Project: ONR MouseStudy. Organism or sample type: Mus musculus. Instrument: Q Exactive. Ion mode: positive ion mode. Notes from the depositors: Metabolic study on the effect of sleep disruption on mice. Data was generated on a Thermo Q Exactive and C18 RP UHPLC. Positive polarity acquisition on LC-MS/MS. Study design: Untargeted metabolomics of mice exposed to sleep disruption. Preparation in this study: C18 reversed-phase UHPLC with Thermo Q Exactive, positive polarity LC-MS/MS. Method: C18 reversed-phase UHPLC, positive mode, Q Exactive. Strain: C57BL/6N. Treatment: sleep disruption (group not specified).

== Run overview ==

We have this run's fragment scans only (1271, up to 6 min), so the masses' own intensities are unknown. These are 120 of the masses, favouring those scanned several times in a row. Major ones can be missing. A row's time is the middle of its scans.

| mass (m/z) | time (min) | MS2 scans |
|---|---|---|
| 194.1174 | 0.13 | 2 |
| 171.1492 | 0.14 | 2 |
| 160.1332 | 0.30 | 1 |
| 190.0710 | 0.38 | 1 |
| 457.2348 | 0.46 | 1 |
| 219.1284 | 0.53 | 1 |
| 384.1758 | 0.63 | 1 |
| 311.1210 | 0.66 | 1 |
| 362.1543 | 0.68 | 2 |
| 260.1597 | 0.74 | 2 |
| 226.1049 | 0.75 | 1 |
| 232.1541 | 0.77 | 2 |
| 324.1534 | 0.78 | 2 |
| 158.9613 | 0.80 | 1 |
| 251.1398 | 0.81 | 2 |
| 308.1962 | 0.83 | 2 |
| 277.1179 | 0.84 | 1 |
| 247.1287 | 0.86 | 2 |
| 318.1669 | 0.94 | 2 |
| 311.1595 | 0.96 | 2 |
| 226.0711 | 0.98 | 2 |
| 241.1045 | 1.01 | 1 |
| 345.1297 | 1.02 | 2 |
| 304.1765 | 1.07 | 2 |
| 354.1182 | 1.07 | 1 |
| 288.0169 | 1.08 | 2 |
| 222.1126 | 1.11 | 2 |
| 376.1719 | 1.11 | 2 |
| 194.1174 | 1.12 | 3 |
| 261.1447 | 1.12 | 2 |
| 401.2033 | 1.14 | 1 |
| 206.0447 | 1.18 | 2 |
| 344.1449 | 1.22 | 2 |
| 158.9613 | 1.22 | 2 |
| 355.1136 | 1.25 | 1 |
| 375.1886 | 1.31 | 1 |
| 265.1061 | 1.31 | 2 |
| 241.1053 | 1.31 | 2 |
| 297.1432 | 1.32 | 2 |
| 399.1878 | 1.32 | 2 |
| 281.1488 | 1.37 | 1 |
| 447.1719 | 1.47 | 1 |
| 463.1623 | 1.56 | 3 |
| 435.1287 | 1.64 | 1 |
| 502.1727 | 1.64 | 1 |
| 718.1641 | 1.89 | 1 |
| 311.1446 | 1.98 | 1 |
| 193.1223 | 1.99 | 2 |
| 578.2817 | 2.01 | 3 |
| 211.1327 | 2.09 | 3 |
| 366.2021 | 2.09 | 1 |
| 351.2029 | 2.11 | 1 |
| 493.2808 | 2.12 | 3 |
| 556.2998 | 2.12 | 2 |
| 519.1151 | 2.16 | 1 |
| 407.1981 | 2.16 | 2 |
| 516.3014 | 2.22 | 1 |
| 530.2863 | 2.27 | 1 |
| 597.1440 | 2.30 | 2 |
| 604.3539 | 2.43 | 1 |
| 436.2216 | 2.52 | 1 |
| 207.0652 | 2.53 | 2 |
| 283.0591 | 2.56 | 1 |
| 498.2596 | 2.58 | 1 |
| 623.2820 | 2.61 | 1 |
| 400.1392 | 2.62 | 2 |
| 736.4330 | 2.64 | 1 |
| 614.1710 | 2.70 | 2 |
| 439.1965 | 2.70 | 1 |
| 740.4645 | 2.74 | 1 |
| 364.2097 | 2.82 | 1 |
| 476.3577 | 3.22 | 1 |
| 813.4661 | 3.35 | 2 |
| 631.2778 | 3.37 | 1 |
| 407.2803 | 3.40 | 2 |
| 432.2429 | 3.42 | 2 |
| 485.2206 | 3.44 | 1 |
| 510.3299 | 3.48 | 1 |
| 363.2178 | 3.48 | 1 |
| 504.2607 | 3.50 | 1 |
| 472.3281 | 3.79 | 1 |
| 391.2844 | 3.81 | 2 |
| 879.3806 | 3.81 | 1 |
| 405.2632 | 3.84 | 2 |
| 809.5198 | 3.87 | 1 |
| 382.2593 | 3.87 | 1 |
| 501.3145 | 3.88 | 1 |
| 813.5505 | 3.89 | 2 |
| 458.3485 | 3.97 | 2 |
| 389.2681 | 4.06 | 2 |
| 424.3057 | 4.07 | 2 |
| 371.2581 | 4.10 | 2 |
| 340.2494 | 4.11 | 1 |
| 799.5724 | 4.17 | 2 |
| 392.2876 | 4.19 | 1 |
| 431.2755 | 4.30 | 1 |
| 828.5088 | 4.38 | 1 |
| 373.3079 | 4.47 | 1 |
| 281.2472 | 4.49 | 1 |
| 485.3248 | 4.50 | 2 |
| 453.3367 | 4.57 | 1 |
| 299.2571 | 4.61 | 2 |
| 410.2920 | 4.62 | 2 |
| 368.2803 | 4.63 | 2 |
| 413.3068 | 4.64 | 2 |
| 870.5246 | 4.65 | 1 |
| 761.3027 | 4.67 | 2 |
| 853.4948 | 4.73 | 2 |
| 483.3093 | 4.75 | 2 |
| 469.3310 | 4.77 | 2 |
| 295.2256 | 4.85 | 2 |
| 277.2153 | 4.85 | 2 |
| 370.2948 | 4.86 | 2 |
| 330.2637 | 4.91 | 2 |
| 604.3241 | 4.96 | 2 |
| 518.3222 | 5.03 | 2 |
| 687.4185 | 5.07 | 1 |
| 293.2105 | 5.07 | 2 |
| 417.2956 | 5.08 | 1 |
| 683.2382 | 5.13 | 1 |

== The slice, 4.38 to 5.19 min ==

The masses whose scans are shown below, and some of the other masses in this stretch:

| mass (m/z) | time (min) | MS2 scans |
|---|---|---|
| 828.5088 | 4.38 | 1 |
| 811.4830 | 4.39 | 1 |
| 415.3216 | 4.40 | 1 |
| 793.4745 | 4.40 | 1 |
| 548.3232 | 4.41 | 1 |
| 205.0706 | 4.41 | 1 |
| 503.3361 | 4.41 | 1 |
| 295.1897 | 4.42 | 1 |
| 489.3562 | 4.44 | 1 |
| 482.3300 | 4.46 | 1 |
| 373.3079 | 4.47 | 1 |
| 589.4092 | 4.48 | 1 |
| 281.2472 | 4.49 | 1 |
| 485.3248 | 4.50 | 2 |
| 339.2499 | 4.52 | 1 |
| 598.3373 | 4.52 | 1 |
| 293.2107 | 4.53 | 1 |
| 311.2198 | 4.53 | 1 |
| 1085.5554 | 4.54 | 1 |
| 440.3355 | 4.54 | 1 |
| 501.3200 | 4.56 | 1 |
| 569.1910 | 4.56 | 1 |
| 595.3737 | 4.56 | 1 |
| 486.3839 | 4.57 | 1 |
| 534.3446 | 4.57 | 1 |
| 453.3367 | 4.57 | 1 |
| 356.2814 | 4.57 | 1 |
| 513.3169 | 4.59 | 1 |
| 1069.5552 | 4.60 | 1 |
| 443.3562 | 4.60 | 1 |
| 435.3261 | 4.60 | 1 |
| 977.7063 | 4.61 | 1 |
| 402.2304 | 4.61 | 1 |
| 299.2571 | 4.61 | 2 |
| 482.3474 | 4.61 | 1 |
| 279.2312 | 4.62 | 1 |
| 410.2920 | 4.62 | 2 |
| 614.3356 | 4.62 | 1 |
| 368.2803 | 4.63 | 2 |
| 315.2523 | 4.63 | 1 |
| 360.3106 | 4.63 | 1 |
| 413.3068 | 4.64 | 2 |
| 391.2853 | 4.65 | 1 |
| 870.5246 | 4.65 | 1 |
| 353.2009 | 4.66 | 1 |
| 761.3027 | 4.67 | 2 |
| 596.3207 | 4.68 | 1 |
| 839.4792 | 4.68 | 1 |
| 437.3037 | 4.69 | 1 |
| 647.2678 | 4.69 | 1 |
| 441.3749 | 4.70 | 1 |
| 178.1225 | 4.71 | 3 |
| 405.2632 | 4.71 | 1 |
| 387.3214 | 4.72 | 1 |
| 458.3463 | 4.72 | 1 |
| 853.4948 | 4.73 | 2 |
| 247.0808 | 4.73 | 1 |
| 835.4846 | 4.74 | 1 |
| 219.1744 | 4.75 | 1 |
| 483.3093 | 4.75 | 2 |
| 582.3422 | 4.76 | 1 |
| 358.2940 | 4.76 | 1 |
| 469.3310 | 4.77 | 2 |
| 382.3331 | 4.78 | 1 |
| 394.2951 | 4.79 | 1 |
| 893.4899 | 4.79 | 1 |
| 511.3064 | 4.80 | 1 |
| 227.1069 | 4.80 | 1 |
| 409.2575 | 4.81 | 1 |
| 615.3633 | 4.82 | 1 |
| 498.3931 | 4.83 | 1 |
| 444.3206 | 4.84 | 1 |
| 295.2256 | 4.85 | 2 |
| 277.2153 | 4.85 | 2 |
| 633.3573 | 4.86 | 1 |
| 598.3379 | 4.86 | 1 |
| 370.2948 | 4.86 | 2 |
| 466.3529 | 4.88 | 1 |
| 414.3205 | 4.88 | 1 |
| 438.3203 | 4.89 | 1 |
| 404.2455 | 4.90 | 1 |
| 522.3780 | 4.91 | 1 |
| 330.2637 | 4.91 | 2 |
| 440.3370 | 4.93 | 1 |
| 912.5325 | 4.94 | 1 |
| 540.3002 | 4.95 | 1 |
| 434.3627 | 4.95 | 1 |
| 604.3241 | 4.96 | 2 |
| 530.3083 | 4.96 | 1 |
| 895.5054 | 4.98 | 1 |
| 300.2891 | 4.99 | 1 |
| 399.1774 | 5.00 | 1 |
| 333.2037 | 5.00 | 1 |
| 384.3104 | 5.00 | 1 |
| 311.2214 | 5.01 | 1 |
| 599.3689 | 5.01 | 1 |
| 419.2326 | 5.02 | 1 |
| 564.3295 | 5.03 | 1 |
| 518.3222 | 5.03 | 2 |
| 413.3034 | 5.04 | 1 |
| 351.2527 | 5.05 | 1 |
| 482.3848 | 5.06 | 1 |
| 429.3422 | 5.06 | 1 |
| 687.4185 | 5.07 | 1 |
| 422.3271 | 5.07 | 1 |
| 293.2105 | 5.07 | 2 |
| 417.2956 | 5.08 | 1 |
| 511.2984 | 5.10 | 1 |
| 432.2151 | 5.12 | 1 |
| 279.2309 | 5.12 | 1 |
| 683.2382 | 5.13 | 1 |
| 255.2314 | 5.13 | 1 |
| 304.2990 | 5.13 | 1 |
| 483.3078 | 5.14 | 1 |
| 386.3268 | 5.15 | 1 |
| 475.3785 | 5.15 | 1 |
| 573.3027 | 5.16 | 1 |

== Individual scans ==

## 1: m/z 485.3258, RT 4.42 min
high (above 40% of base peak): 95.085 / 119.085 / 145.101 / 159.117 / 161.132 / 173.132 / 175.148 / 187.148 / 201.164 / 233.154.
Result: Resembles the [M+H-H2O]+ spectrum of Asiatic Acid (CC1CCC2(C(=O)O)CCC3(C)C(=CCC4C5(C)CC(O)C(O)C(C)(CO)C5CCC43C)C2C1C, m/z 471.3469); the precursor differs by +O -H2. Ion formula C30H45O5+. Likely change: CH2 oxidized to a carbonyl. The formula is firmer than the structure.
Peak formulas, by exact mass: m/z 233.154 C15H21O2+; m/z 201.164 C15H21+; m/z 187.148 C14H19+; m/z 175.148 C13H19+; m/z 173.132 C13H17+; m/z 161.132 C12H17+; m/z 159.117 C12H15+; m/z 145.101 C11H13+; m/z 119.085 C9H11+; m/z 95.085 C7H11+

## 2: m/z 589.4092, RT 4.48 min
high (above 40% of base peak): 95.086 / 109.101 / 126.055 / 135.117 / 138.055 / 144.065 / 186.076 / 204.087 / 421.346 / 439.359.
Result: Tentative composition C35H57O7+. Estimated probability 0.53.
Peak formulas, by exact mass: m/z 439.359 C30H47O2+ loss of C5H10O5; m/z 421.346 C30H45O+ loss of C5H12O6; m/z 135.117 C10H15+; m/z 109.101 C8H13+; m/z 95.086 C7H11+

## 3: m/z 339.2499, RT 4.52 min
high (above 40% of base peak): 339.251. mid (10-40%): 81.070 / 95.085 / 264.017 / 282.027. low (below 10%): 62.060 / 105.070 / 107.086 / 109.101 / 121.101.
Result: Likely 9,10-Dihydroxystearic acid, CCCCCCCCC(O)C(O)CCCCCCCC(=O)O or a close isomer (C18H36O4, [M+Na]+). This ion alone may not settle the call. Estimated probability 0.81.
Peak formulas, by exact mass: m/z 339.251 C18H36NaO4+ precursor; m/z 121.101 C9H13+; m/z 109.101 C8H13+; m/z 107.086 C8H11+; m/z 105.070 C8H9+; m/z 95.085 C7H11+; m/z 81.070 C6H9+

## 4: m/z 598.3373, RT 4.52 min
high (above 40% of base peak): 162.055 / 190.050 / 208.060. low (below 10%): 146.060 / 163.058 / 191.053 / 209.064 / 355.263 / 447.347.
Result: Candidate ion formulas, none certain: C31H52NO8S+, score 0.17. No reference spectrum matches.

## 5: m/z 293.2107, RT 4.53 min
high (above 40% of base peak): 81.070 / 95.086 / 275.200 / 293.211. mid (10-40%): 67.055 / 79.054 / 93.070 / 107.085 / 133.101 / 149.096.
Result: Ion formula C18H29O3+; adduct and structure open. Estimated probability 1.00. Likely class: Fatty Acyls.
Peak formulas, by exact mass: m/z 293.211 C18H29O3+ precursor; m/z 275.200 C18H27O2+ loss of H2O; m/z 149.096 C10H13O+ loss of C8H16O2; m/z 133.101 C10H13+ loss of C8H16O3; m/z 107.085 C8H11+ loss of C10H18O3; m/z 95.086 C7H11+ loss of C11H18O3; m/z 93.070 C7H9+; m/z 81.070 C6H9+; m/z 79.054 C6H7+; m/z 67.055 C5H7+

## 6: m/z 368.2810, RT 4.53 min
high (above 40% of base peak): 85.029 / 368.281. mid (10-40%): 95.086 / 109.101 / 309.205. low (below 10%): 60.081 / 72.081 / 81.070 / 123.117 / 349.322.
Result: Lipid: CAR 14:2 (C21H37NO4, [M+H]+).
Peak formulas, by exact mass: m/z 368.281 C21H38NO4+ precursor; m/z 309.205 C18H29O4+ loss of C3H9N; m/z 123.117 C9H15+; m/z 109.101 C8H13+; m/z 95.086 C7H11+; m/z 85.029 C4H5O2+; m/z 81.070 C6H9+; m/z 72.081 C4H10N+; m/z 60.081 C3H10N+

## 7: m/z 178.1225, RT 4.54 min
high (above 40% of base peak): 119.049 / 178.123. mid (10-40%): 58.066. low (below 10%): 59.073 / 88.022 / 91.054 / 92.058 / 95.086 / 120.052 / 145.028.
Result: Ion formula C11H16NO+; adduct and structure open. Estimated probability 1.00.
Structure candidates for C11H16NO [M]+, most likely first: (3-formylphenyl)methyl-trimethylazanium, C[N+](C)(C)Cc1cccc(C=O)c1 (34%); (2-formylphenyl)methyl-trimethylazanium, C[N+](C)(C)Cc1ccccc1C=O (27%); trimethyl(phenacyl)azanium, C[N+](C)(C)CC(=O)c1ccccc1 (16%); (4-formylphenyl)methyl-trimethylazanium, C[N+](C)(C)Cc1ccc(C=O)cc1 (4%); something else (19%)
Peak formulas, by exact mass: m/z 178.123 C11H16NO+ precursor; m/z 119.049 C8H7O+ loss of C3H9N; m/z 91.054 C7H7+ loss of C4H9NO; m/z 58.066 C3H8N+ loss of C8H8O

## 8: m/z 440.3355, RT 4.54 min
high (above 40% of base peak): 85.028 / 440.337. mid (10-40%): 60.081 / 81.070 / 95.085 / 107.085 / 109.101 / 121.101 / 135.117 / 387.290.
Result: acylcarnitine; CAR 18:2;O; C25H45NO5; [M+H]+.
Peak formulas, by exact mass: m/z 440.337 C25H46NO5+ precursor; m/z 387.290 C25H39O3+ loss of 2 H2O + NH3; m/z 135.117 C10H15+; m/z 121.101 C9H13+; m/z 109.101 C8H13+; m/z 107.085 C8H11+; m/z 95.085 C7H11+; m/z 85.028 C4H5O2+; m/z 81.070 C6H9+; m/z 60.081 C3H10N+

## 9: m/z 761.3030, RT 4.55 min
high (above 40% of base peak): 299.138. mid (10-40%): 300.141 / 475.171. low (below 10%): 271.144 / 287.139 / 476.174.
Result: Tentative composition C39H45N4O12+. Estimated probability 0.62.
Peak formulas, by exact mass: m/z 475.171 C23H27N2O9+; m/z 299.138 C17H19N2O3+

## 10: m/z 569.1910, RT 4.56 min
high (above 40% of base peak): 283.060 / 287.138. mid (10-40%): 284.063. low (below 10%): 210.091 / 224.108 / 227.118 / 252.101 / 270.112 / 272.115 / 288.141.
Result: Candidate ion formulas, none certain: C32H29N2O8+, score 0.14. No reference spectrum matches.

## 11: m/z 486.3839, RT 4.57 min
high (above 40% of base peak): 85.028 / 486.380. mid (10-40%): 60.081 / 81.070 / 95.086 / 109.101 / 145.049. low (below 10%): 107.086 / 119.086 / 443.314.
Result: Fragments with one fitting formula: 119.086 C9H11+, 109.101 C8H13+, 107.086 C8H11+, 95.086 C7H11+, 85.028 C4H5O2+, 81.070 C6H9+, 60.081 C3H10N+. Possible markers: 85.028 (the acylcarnitine marker). No confident formula. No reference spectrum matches.

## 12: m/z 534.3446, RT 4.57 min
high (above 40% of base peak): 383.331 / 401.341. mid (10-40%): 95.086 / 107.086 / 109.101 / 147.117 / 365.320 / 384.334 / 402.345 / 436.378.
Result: Ion formula C27H52NO7S+; adduct and structure open. A better scan would help confirm this.

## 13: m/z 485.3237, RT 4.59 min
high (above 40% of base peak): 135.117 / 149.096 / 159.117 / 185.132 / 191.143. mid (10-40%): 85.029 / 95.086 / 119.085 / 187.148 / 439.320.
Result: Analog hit: Asiatic Acid | CC1CCC2(C(=O)O)CCC3(C)C(=CCC4C5(C)CC(O)C(O)C(C)(CO)C5CCC43C)C2C1C | [M+H-H2O]+ | delta +13.9793 | +O -H2. That gives C30H45O5+. The formula is firmer than the structure.
Peak formulas, by exact mass: m/z 439.320 C29H43O3+ loss of CH2O2; m/z 191.143 C13H19O+; m/z 187.148 C14H19+; m/z 159.117 C12H15+; m/z 149.096 C10H13O+; m/z 135.117 C10H15+; m/z 119.085 C9H11+; m/z 95.086 C7H11+

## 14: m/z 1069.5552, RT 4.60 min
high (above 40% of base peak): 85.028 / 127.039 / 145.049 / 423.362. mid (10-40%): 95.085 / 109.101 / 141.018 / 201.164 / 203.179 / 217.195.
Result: Likely Soyasaponin bg, CC1=C(O)C(=O)CC(OC2CC(C)(C)CC3C4=CCC5C6(C)CCC(OC7OC(C(=O)O)C(O)C(O)C7OC7OC(CO)C(O)C(O)C7OC7OC(C)C(O)C(O)C7O)C(C)(CO)C6CCC5(C)C4(C)CCC23C)O1 or a close isomer (C54H84O21, [M+H]+). Estimated probability 0.89.
Structure candidates, most likely first: Soyasaponin bg, CC1=C(O)C(=O)CC(OC2CC(C)(C)CC3C4=CCC5C6(C)CCC(OC7OC(C(=O)O)C(O)C(O)C7OC7OC(CO)C(O)C(O)C7OC7OC(C)C(O)C(O)C7O)C(C)(CO)C6CCC5(C)C4(C)CCC23C)O1 as [M+H]+ (21%); Primulic acid, CC1OC(OC2C(OC3CCC4(C)C(CCC5(C)C4CC=C4C6CC(C)(C)CCC6(CO)C(O)CC45C)C3(C)C)OC(C(=O)O)C(OC3OC(COC4OC(CO)C(O)C(O)C4O)C(O)C(O)C3O)C2O)C(O)C(O)C1O as [M+H-2H2O]+ (3%); something else (76%)
Peak formulas, by exact mass: m/z 423.362 C30H47O+; m/z 217.195 C16H25+; m/z 203.179 C15H23+; m/z 201.164 C15H21+; m/z 145.049 C6H9O4+; m/z 141.018 C6H5O4+; m/z 127.039 C6H7O3+; m/z 109.101 C8H13+; m/z 95.085 C7H11+; m/z 85.028 C4H5O2+

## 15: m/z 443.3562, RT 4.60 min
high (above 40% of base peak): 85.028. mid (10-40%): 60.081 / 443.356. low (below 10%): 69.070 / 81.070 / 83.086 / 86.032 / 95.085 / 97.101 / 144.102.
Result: Likely the lipid CAR 18:1;O (C25H47NO5, [M+H]+). The selected precursor is its M+1 isotope peak. Estimated probability 0.74.

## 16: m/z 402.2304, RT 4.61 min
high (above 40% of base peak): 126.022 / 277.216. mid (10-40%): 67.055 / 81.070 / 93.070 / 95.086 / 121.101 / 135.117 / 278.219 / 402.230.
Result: Tentatively the lipid FA 18:3;O amide of taurine (C20H35NO5S, [M+H]+). Estimated probability 0.62.
Peak formulas, by exact mass: m/z 402.230 C20H36NO5S+ precursor; m/z 277.216 C18H29O2+ loss of C2H7NO3S; m/z 135.117 C10H15+; m/z 126.022 C2H8NO3S+; m/z 121.101 C9H13+; m/z 95.086 C7H11+; m/z 93.070 C7H9+; m/z 81.070 C6H9+; m/z 67.055 C5H7+

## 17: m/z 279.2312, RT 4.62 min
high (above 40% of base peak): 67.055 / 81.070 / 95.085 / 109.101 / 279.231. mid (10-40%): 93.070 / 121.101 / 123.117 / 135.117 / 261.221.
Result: Ion formula C18H31O2+; adduct and structure open. Estimated probability 1.00.
Peak formulas, by exact mass: m/z 279.231 C18H31O2+ precursor; m/z 261.221 C18H29O+ loss of H2O; m/z 135.117 C10H15+ loss of C8H16O2; m/z 123.117 C9H15+ loss of C9H16O2; m/z 121.101 C9H13+ loss of C9H18O2; m/z 109.101 C8H13+ loss of C10H18O2; m/z 95.085 C7H11+ loss of C11H20O2; m/z 93.070 C7H9+ loss of C11H22O2; m/z 81.070 C6H9+ loss of C12H22O2; m/z 67.055 C5H7+

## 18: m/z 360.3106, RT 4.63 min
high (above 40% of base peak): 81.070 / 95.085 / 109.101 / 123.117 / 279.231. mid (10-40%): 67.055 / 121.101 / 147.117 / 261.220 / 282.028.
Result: Likely formula C20H38O4 ([M+NH4]+, ion C20H42NO4+). Estimated probability 0.88.
Peak formulas, by exact mass: m/z 279.231 C18H31O2+; m/z 261.220 C18H29O+; m/z 147.117 C11H15+; m/z 123.117 C9H15+; m/z 121.101 C9H13+; m/z 109.101 C8H13+; m/z 95.085 C7H11+; m/z 81.070 C6H9+; m/z 67.055 C5H7+

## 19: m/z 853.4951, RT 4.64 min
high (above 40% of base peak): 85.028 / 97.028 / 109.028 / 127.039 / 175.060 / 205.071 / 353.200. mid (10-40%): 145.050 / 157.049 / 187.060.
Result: Tentative composition C45H73O15+. A better scan would help confirm this. Estimated probability 0.80.
Peak formulas, by exact mass: m/z 205.071 C8H13O6+; m/z 187.060 C8H11O5+; m/z 175.060 C7H11O5+; m/z 157.049 C7H9O4+; m/z 145.050 C6H9O4+; m/z 127.039 C6H7O3+; m/z 109.028 C6H5O2+; m/z 97.028 C5H5O2+; m/z 85.028 C4H5O2+

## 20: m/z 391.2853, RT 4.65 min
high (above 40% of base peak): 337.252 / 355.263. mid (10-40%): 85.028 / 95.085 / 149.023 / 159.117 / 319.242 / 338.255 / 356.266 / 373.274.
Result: Ion formula C24H39O4+; adduct and structure open. Estimated probability 1.00. Likely class: Steroids and steroid derivatives.
Peak formulas, by exact mass: m/z 373.274 C24H37O3+ loss of H2O; m/z 355.263 C24H35O2+ loss of 2 H2O; m/z 337.252 C24H33O+ loss of 3 H2O; m/z 319.242 C24H31+; m/z 159.117 C12H15+; m/z 149.023 C8H5O3+; m/z 95.085 C7H11+; m/z 85.028 C4H5O2+

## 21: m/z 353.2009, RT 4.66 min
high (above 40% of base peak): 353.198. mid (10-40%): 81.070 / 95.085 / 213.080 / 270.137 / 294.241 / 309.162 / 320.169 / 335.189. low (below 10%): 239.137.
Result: Fragments with one fitting formula: 95.085 C7H11+, 81.070 C6H9+. No confident formula. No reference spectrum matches.

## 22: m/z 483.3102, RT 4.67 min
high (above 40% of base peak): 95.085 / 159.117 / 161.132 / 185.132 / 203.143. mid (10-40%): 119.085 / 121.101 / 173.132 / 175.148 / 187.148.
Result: Level 3: related to the [M+H]+ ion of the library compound, C#CCOC(=O)C1(C)CCC2(C)CCC3(C)C(=C2C1)CC(=O)C1C2(C)CCC(OC(C)=O)C(C)(C)C2CCC13C, with -C5H8 (-68.0626 Da). Likely C30H42O5, observed as [M+H]+. The link is tentative.
Peak formulas, by exact mass: m/z 203.143 C14H19O+; m/z 187.148 C14H19+; m/z 185.132 C14H17+; m/z 175.148 C13H19+; m/z 173.132 C13H17+; m/z 161.132 C12H17+; m/z 159.117 C12H15+; m/z 121.101 C9H13+; m/z 119.085 C9H11+; m/z 95.085 C7H11+

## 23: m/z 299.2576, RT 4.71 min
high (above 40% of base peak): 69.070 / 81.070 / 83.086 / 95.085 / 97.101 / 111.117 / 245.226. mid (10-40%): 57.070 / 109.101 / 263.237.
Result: Ion formula C18H35O3+; adduct and structure open. Estimated probability 1.00.
Peak formulas, by exact mass: m/z 263.237 C18H31O+ loss of 2 H2O; m/z 245.226 C18H29+ loss of 3 H2O; m/z 111.117 C8H15+ loss of C10H20O3; m/z 109.101 C8H13+ loss of C10H22O3; m/z 97.101 C7H13+; m/z 95.085 C7H11+; m/z 83.086 C6H11+; m/z 81.070 C6H9+; m/z 69.070 C5H9+; m/z 57.070 C4H9+

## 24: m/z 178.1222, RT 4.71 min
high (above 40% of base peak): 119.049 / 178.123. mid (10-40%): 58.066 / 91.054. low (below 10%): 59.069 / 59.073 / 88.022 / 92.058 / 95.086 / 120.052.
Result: Ion formula C11H16NO+; adduct and structure open. Estimated probability 1.00. Likely class: Benzene and substituted derivatives.
Structure candidates for C11H16NO [M]+, most likely first: (3-formylphenyl)methyl-trimethylazanium, C[N+](C)(C)Cc1cccc(C=O)c1 (34%); (2-formylphenyl)methyl-trimethylazanium, C[N+](C)(C)Cc1ccccc1C=O (27%); trimethyl(phenacyl)azanium, C[N+](C)(C)CC(=O)c1ccccc1 (16%); (4-formylphenyl)methyl-trimethylazanium, C[N+](C)(C)Cc1ccc(C=O)cc1 (4%); something else (19%)
Peak formulas, by exact mass: m/z 178.123 C11H16NO+ precursor; m/z 119.049 C8H7O+ loss of C3H9N; m/z 91.054 C7H7+ loss of C4H9NO; m/z 58.066 C3H8N+ loss of C8H8O

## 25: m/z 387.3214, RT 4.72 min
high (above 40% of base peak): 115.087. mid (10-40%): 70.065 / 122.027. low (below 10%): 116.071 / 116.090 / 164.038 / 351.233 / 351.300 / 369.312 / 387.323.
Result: [M+H]+ of C21H42N2O4; a weak lead is 3-hydroxyhexadecanoyl ornithine, CCCCCCCCCCCCCC(O)CC(=O)NC(CCCN)C(=O)O or something close to it. Estimated probability 0.55.
Peak formulas, by exact mass: m/z 387.323 C21H43N2O4+ precursor; m/z 369.312 C21H41N2O3+ loss of H2O; m/z 351.300 C21H39N2O2+ loss of 2 H2O; m/z 116.071 C5H10NO2+; m/z 115.087 C5H11N2O+; m/z 70.065 C4H8N+

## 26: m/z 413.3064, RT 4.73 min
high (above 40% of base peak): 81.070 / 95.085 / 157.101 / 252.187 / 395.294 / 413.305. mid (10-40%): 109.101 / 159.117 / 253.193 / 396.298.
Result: Ion formula C27H41O3+; adduct and structure open. Estimated probability 1.00.
Peak formulas, by exact mass: m/z 413.305 C27H41O3+ precursor; m/z 395.294 C27H39O2+ loss of H2O; m/z 252.187 C19H24+•; m/z 159.117 C12H15+; m/z 157.101 C12H13+; m/z 109.101 C8H13+; m/z 95.085 C7H11+; m/z 81.070 C6H9+

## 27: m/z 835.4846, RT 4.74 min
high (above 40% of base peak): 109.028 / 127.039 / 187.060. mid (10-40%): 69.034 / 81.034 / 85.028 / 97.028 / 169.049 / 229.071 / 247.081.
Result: Likely formula C45H70O14 ([M+H]+, ion C45H71O14+). Estimated probability 0.84.
Peak formulas, by exact mass: m/z 247.081 C10H15O7+; m/z 229.071 C10H13O6+; m/z 187.060 C8H11O5+; m/z 169.049 C8H9O4+; m/z 127.039 C6H7O3+; m/z 109.028 C6H5O2+; m/z 97.028 C5H5O2+; m/z 85.028 C4H5O2+; m/z 81.034 C5H5O+; m/z 69.034 C4H5O+

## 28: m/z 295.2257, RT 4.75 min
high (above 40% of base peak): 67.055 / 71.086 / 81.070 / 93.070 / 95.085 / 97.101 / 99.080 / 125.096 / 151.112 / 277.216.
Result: Ion formula C18H31O3+; adduct and structure open. Estimated probability 1.00.
Peak formulas, by exact mass: m/z 277.216 C18H29O2+ loss of H2O; m/z 151.112 C10H15O+ loss of C8H16O2; m/z 125.096 C8H13O+ loss of C10H18O2; m/z 99.080 C6H11O+ loss of C12H20O2; m/z 97.101 C7H13+ loss of C11H18O3; m/z 95.085 C7H11+; m/z 93.070 C7H9+; m/z 81.070 C6H9+; m/z 71.086 C5H11+; m/z 67.055 C5H7+

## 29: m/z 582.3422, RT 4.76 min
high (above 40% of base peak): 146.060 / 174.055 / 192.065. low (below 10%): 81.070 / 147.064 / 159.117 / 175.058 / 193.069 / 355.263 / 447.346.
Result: Tentative composition C34H48NO7+. Estimated probability 0.51.
Peak formulas, by exact mass: m/z 192.065 C10H10NO3+; m/z 174.055 C10H8NO2+; m/z 146.060 C9H8NO+

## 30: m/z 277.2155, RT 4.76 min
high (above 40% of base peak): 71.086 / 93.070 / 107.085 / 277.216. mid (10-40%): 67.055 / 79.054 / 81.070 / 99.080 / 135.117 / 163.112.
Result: Ion formula C18H29O2+; adduct and structure open. Estimated probability 1.00.
Peak formulas, by exact mass: m/z 277.216 C18H29O2+ precursor; m/z 163.112 C11H15O+ loss of C7H14O; m/z 135.117 C10H15+ loss of C8H14O2; m/z 107.085 C8H11+ loss of C10H18O2; m/z 99.080 C6H11O+ loss of C12H18O; m/z 93.070 C7H9+ loss of C11H20O2; m/z 81.070 C6H9+ loss of C12H20O2; m/z 79.054 C6H7+ loss of C12H22O2; m/z 71.086 C5H11+; m/z 67.055 C5H7+

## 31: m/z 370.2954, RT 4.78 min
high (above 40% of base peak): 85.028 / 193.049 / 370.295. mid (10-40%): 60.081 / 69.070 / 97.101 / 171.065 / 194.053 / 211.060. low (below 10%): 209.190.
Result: Lipid: CAR 14:1 (C21H39NO4, [M+H]+).
Peak formulas, by exact mass: m/z 370.295 C21H40NO4+ precursor; m/z 209.190 C14H25O+ loss of C7H15NO3; m/z 171.065 C8H11O4+ loss of C13H29N; m/z 97.101 C7H13+; m/z 85.028 C4H5O2+; m/z 69.070 C5H9+; m/z 60.081 C3H10N+

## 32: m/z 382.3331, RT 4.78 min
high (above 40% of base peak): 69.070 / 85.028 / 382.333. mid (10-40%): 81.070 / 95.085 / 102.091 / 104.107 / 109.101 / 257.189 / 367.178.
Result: Ion formula C23H44NO3+; adduct and structure open. A better scan would help confirm this. Estimated probability 0.91.
Peak formulas, by exact mass: m/z 382.333 C23H44NO3+ precursor; m/z 109.101 C8H13+; m/z 104.107 C5H14NO+; m/z 102.091 C5H12NO+; m/z 95.085 C7H11+; m/z 85.028 C4H5O2+; m/z 81.070 C6H9+; m/z 69.070 C5H9+

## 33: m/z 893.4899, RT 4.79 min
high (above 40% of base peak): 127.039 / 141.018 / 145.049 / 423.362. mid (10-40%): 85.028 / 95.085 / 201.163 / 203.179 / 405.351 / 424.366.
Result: Tentative composition C47H73O16+. Estimated probability 0.72.
Peak formulas, by exact mass: m/z 423.362 C30H47O+; m/z 405.351 C30H45+; m/z 203.179 C15H23+; m/z 201.163 C15H21+; m/z 145.049 C6H9O4+; m/z 141.018 C6H5O4+; m/z 127.039 C6H7O3+; m/z 95.085 C7H11+; m/z 85.028 C4H5O2+

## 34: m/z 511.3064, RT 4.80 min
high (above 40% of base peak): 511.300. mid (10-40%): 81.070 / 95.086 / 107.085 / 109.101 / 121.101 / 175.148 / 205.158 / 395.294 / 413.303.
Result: Fragments with one fitting formula: 121.101 C9H13+, 109.101 C8H13+, 107.085 C8H11+, 95.086 C7H11+, 81.070 C6H9+. No confident formula. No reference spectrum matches.

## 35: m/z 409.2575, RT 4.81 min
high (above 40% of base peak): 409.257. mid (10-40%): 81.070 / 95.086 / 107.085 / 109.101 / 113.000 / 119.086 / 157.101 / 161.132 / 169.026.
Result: Fragments with one fitting formula: 161.132 C12H17+, 157.101 C12H13+, 119.086 C9H11+, 109.101 C8H13+, 107.085 C8H11+, 95.086 C7H11+, 81.070 C6H9+. No confident formula. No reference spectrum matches.

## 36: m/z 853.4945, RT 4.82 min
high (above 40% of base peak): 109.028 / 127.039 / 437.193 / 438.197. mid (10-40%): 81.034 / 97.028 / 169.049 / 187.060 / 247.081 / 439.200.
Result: Ion formula C45H73O15+; adduct and structure open. Estimated probability 0.90. Likely class: Prenol lipids.
Peak formulas, by exact mass: m/z 438.197 C33H26O+•; m/z 437.193 C26H29O6+; m/z 247.081 C10H15O7+; m/z 187.060 C8H11O5+; m/z 169.049 C8H9O4+; m/z 127.039 C6H7O3+; m/z 109.028 C6H5O2+; m/z 97.028 C5H5O2+; m/z 81.034 C5H5O+

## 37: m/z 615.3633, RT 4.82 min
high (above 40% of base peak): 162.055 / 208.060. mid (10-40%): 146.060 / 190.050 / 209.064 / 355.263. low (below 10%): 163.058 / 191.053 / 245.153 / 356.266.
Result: Tentative composition C34H51N2O8+. Estimated probability 0.65.
Peak formulas, by exact mass: m/z 355.263 C24H35O2+; m/z 208.060 C10H10NO4+; m/z 190.050 C10H8NO3+; m/z 162.055 C9H8NO2+; m/z 146.060 C9H8NO+

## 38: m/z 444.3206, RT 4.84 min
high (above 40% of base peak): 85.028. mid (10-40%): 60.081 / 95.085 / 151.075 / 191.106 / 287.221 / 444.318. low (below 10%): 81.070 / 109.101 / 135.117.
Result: Fragments with one fitting formula: 135.117 C10H15+, 109.101 C8H13+, 95.085 C7H11+, 85.028 C4H5O2+, 81.070 C6H9+, 60.081 C3H10N+. Possible markers: 85.028 (the acylcarnitine marker). Candidate ion formulas, none certain: C26H42N3O3+, score 0.19. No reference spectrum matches.

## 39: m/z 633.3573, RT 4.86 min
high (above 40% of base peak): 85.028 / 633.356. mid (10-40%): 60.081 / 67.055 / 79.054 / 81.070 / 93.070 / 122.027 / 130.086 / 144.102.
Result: Fragments with one fitting formula: 93.070 C7H9+, 85.028 C4H5O2+, 81.070 C6H9+, 79.054 C6H7+, 67.055 C5H7+, 60.081 C3H10N+. Possible markers: 85.028 (the acylcarnitine marker). Candidate ion formulas, none certain: C34H53N2O7S+, score 0.09. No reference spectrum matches.

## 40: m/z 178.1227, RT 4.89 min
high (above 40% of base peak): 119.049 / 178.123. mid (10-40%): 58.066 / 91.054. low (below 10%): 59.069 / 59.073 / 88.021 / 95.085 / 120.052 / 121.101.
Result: Ion formula C11H16NO+; adduct and structure open. Estimated probability 1.00. Likely class: Benzene and substituted derivatives.
Structure candidates for C11H16NO [M]+, most likely first: (3-formylphenyl)methyl-trimethylazanium, C[N+](C)(C)Cc1cccc(C=O)c1 (34%); (2-formylphenyl)methyl-trimethylazanium, C[N+](C)(C)Cc1ccccc1C=O (27%); trimethyl(phenacyl)azanium, C[N+](C)(C)CC(=O)c1ccccc1 (16%); (4-formylphenyl)methyl-trimethylazanium, C[N+](C)(C)Cc1ccc(C=O)cc1 (4%); something else (19%)
Peak formulas, by exact mass: m/z 178.123 C11H16NO+ precursor; m/z 119.049 C8H7O+ loss of C3H9N; m/z 91.054 C7H7+ loss of C4H9NO; m/z 58.066 C3H8N+ loss of C8H8O

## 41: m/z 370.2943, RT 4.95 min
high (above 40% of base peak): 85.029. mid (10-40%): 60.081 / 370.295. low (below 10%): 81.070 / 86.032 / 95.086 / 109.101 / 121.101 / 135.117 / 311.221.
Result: acylcarnitine; CAR 14:1; C21H39NO4; [M+H]+. The chain is known only by its carbons and double bonds.
Peak formulas, by exact mass: m/z 370.295 C21H40NO4+ precursor; m/z 311.221 C18H31O4+ loss of C3H9N; m/z 135.117 C10H15+; m/z 121.101 C9H13+; m/z 109.101 C8H13+; m/z 95.086 C7H11+; m/z 85.029 C4H5O2+; m/z 81.070 C6H9+; m/z 60.081 C3H10N+

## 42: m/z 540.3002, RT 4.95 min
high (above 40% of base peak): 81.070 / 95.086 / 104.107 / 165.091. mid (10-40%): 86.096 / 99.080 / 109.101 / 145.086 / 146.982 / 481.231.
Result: Candidate ion formulas, none certain: C24H46NO12+, score 0.79. If C24H46NO12+: peaks explained: 481.231 C21H37O12+, 165.091 C10H13O2+, 145.086 C7H13O3+, 109.101 C8H13+, 99.080 C6H11O+, 95.086 C7H11+, 81.070 C6H9+. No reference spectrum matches.

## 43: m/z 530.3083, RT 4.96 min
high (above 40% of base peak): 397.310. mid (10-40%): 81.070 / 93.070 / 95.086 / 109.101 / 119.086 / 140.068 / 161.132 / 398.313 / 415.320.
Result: Fragments with one fitting formula: 161.132 C12H17+, 119.086 C9H11+, 109.101 C8H13+, 95.086 C7H11+, 93.070 C7H9+, 81.070 C6H9+. Candidate ion formulas, none certain: C28H45NNaO7+, score 0.12. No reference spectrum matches.

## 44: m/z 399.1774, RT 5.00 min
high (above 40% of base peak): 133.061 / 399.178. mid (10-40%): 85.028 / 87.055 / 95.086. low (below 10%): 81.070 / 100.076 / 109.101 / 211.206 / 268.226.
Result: Tentative composition C21H28NaO6+.

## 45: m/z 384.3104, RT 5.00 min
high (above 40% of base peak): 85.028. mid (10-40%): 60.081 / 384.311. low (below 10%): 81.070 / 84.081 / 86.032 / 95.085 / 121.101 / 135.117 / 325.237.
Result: [M+H]+ of CAR 15:1, C22H41NO4 (rule-based lipid annotation).
Peak formulas, by exact mass: m/z 384.311 C22H42NO4+ precursor; m/z 325.237 C19H33O4+ loss of C3H9N; m/z 95.085 C7H11+; m/z 85.028 C4H5O2+; m/z 60.081 C3H10N+

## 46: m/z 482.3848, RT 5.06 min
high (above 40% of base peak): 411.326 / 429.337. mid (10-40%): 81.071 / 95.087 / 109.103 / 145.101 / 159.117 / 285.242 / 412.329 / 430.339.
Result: Likely formula C28H48O5 ([M+NH4]+, ion C28H52NO5+). Estimated probability 0.99.
Structure candidates for C28H48O5 [M+NH4]+, most likely first: CC(CCC(C)C1CCC2C3C(O)CC4CC(O)CCC4(C)C3CC(O)C12C)C(C)C(=O)O (7%); CC(CCCC(C)C1CCC2C3C(O)CC4CC(O)CCC4(C)C3CC(O)C12C)CC(=O)O (3%); something else (90%)
Peak formulas, by exact mass: m/z 429.337 C28H45O3+ loss of 2 H2O + NH3; m/z 411.326 C28H43O2+; m/z 285.242 C17H33O3+ loss of C11H19NO2; m/z 159.117 C12H15+; m/z 145.101 C11H13+

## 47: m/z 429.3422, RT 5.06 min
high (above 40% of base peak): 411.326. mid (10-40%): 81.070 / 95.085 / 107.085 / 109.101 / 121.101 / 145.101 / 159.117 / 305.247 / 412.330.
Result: Fragments with one fitting formula: 159.117 C12H15+, 145.101 C11H13+, 121.101 C9H13+, 109.101 C8H13+, 107.085 C8H11+, 95.085 C7H11+, 81.070 C6H9+. No confident formula. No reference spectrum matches.

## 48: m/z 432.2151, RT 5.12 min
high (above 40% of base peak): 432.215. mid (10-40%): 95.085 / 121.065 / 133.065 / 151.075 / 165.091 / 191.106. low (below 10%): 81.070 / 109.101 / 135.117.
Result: Ion formula C25H31NNaO4+; adduct and structure open. This ion alone may not settle the call. Estimated probability 0.90.
Peak formulas, by exact mass: m/z 432.215 C25H31NNaO4+ precursor; m/z 191.106 C12H15O2+; m/z 165.091 C10H13O2+; m/z 151.075 C9H11O2+; m/z 135.117 C10H15+; m/z 133.065 C9H9O+; m/z 121.065 C8H9O+; m/z 109.101 C8H13+; m/z 95.085 C7H11+; m/z 81.070 C6H9+

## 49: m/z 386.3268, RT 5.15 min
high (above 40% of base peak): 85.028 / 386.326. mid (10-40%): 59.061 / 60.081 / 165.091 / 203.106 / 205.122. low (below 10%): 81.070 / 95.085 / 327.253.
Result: Lipid: CAR 15:0 (C22H43NO4, [M+H]+).
Peak formulas, by exact mass: m/z 386.326 C22H44NO4+ precursor; m/z 327.253 C19H35O4+ loss of C3H9N; m/z 205.122 C13H17O2+; m/z 165.091 C10H13O2+; m/z 95.085 C7H11+; m/z 85.028 C4H5O2+; m/z 81.070 C6H9+; m/z 60.081 C3H10N+

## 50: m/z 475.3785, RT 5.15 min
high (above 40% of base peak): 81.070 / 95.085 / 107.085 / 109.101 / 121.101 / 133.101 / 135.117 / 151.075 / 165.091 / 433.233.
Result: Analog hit: Protopanaxadiol | CC(C)=CCCC(C)(O)C1CCC2(C)C1C(O)CC1C3(C)CCC(O)C(C)(C)C3CCC12C | [M+H-H2O]+ | delta +31.9898 | +O2. Ion formula C30H51O4+. The link is tentative.
Peak formulas, by exact mass: m/z 165.091 C10H13O2+; m/z 151.075 C9H11O2+; m/z 135.117 C10H15+; m/z 133.101 C10H13+; m/z 121.101 C9H13+; m/z 109.101 C8H13+; m/z 107.085 C8H11+; m/z 95.085 C7H11+; m/z 81.070 C6H9+

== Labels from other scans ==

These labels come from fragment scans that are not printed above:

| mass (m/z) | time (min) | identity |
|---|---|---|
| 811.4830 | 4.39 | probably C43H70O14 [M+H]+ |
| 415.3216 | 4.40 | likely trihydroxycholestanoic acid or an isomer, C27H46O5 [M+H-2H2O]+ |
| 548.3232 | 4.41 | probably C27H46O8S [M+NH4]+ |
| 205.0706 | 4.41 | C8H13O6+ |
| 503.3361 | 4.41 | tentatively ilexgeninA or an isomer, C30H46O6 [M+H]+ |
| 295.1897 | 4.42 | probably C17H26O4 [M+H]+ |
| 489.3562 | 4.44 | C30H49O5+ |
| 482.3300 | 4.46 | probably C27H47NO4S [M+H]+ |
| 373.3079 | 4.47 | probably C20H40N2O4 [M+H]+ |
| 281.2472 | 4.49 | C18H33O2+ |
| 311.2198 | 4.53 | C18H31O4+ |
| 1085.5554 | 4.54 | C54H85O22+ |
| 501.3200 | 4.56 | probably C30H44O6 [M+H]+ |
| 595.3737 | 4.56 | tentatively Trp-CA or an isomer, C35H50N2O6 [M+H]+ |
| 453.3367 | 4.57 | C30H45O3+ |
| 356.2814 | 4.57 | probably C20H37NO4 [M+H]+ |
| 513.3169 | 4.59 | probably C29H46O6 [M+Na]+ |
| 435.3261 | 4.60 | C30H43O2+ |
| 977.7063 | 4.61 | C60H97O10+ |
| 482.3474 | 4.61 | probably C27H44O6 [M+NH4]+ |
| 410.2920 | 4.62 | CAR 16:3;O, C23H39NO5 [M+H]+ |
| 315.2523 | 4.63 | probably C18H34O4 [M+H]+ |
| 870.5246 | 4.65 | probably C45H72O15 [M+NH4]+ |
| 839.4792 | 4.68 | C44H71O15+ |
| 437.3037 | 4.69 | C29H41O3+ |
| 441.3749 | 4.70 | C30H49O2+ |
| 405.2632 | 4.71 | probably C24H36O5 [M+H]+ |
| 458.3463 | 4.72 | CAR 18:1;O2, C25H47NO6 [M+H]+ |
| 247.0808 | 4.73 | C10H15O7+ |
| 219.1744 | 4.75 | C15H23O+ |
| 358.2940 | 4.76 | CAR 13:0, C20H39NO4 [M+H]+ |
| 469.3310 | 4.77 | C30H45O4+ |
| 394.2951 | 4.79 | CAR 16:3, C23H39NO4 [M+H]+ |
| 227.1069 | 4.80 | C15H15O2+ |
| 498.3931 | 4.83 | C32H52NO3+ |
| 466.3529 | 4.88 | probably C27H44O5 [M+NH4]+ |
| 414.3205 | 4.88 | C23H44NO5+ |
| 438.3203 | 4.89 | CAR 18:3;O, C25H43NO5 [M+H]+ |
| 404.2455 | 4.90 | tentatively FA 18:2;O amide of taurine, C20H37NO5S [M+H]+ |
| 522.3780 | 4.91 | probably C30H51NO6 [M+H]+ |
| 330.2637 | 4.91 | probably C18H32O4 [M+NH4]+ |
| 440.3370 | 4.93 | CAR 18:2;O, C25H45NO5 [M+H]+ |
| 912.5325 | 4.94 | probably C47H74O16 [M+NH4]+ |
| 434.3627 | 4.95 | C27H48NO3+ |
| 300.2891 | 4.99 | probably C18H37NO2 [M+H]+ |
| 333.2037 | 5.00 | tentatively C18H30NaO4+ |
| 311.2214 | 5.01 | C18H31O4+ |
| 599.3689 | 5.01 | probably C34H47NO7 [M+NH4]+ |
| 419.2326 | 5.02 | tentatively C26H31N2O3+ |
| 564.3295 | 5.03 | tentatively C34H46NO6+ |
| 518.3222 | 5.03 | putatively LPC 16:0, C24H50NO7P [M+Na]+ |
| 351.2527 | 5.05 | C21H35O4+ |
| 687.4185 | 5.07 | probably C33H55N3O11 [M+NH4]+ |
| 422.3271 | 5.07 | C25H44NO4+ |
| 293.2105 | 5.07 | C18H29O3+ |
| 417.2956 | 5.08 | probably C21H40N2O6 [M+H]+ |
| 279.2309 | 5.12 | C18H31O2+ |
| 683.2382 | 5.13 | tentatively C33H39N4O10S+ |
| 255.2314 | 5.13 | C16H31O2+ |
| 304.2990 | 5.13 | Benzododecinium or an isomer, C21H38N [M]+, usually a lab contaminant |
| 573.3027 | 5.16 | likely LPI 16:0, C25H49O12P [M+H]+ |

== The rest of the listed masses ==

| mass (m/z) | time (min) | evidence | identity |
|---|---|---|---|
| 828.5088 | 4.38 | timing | probably [M+NH4]+ of the molecule that gives 811.4830 (C43H70O14) |
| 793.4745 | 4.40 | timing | probably [M+H-H2O]+ of the molecule that gives 811.4830 (C43H70O14) |
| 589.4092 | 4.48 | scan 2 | tentatively C35H57O7+ |
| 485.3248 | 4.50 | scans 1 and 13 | C30H45O5+ |
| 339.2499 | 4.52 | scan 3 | likely 9,10-Dihydroxystearic acid or an isomer, C18H36O4 [M+Na]+ |
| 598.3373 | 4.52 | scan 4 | not assigned |
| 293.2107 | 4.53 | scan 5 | C18H29O3+ |
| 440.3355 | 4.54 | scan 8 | CAR 18:2;O, C25H45NO5 [M+H]+ |
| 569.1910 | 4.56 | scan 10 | not assigned |
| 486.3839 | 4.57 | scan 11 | not assigned |
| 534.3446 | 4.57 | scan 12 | probably C27H52NO7S+ |
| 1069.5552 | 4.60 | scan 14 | likely Soyasaponin bg or an isomer, C54H84O21 [M+H]+ |
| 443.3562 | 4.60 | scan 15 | perhaps an isotope peak of C25H48NO5+ |
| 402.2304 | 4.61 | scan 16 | tentatively FA 18:3;O amide of taurine, C20H35NO5S [M+H]+ |
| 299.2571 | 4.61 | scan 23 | C18H35O3+ |
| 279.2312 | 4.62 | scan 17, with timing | probably [M+H-2H2O]+ of the molecule that gives 315.2523 (C18H34O4) |
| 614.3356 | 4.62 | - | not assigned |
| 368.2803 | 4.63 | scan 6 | CAR 14:2, C21H37NO4 [M+H]+ |
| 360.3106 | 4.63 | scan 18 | probably C20H38O4 [M+NH4]+ |
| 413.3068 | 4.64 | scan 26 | C27H41O3+ |
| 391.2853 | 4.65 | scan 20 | C24H39O4+ |
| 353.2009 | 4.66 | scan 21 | not assigned |
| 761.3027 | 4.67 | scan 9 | tentatively C39H45N4O12+ |
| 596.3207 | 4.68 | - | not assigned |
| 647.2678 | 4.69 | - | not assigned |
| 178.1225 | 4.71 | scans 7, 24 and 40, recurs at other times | C11H16NO+ (perhaps background, or a peak's tail) |
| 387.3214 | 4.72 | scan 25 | tentatively 3-hydroxyhexadecanoyl ornithine or an isomer, C21H42N2O4 [M+H]+ |
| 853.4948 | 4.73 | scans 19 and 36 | tentatively C45H73O15+ |
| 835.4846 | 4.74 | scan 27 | probably C45H70O14 [M+H]+ |
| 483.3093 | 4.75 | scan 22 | probably C30H42O5 [M+H]+ |
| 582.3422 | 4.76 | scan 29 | tentatively C34H48NO7+ |
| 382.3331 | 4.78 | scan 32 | probably C23H44NO3+ |
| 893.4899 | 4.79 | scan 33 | tentatively C47H73O16+ |
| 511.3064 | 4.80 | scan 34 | not assigned |
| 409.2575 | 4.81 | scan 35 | not assigned |
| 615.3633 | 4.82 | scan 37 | tentatively C34H51N2O8+ |
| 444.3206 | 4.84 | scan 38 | not assigned |
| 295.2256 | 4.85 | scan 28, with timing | probably [M+H-H2O]+ of the molecule that gives 330.2637 (C18H32O4) |
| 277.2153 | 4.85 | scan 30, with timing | probably [M+H-2H2O]+ of the molecule that gives 330.2637 (C18H32O4) |
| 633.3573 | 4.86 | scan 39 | not assigned |
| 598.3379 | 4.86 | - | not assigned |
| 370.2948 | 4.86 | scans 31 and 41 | CAR 14:1, C21H39NO4 [M+H]+ |
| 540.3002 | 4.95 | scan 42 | not assigned |
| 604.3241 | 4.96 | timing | probably [M+Na]+ of the molecule that gives 599.3689 (C34H47NO7) |
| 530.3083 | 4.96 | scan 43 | not assigned |
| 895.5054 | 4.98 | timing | probably [M+H]+ of the molecule that gives 912.5325 (C47H74O16) |
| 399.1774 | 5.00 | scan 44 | tentatively C21H28NaO6+ |
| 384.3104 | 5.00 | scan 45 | CAR 15:1, C22H41NO4 [M+H]+ |
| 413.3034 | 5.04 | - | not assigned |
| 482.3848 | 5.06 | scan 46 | probably C28H48O5 [M+NH4]+ |
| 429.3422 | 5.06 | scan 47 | not assigned |
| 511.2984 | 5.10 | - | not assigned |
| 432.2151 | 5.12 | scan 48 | probably C25H31NNaO4+ |
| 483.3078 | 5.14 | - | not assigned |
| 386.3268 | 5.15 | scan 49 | CAR 15:0, C22H43NO4 [M+H]+ |
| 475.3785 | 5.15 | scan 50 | C30H51O4+ |

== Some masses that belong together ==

- At 4.39 min, 3 masses probably come from one molecule, C43H70O14: 811.4830 [M+H]+, 828.5088 [M+NH4]+ and 793.4745 [M+H-H2O]+.
- At 4.63 min, 2 masses probably come from one molecule, C18H34O4: 315.2523 [M+H]+ and 279.2312 [M+H-2H2O]+.
- At 4.91 min, 3 masses probably come from one molecule, C18H32O4: 330.2637 [M+NH4]+, 295.2256 [M+H-H2O]+ and 277.2153 [M+H-2H2O]+.
- At 4.94 min, 2 masses probably come from one molecule, C47H74O16: 912.5325 [M+NH4]+ and 895.5054 [M+H]+.
- At 5.01 min, 2 masses probably come from one molecule, C34H47NO7: 599.3689 [M+NH4]+ and 604.3241 [M+Na]+.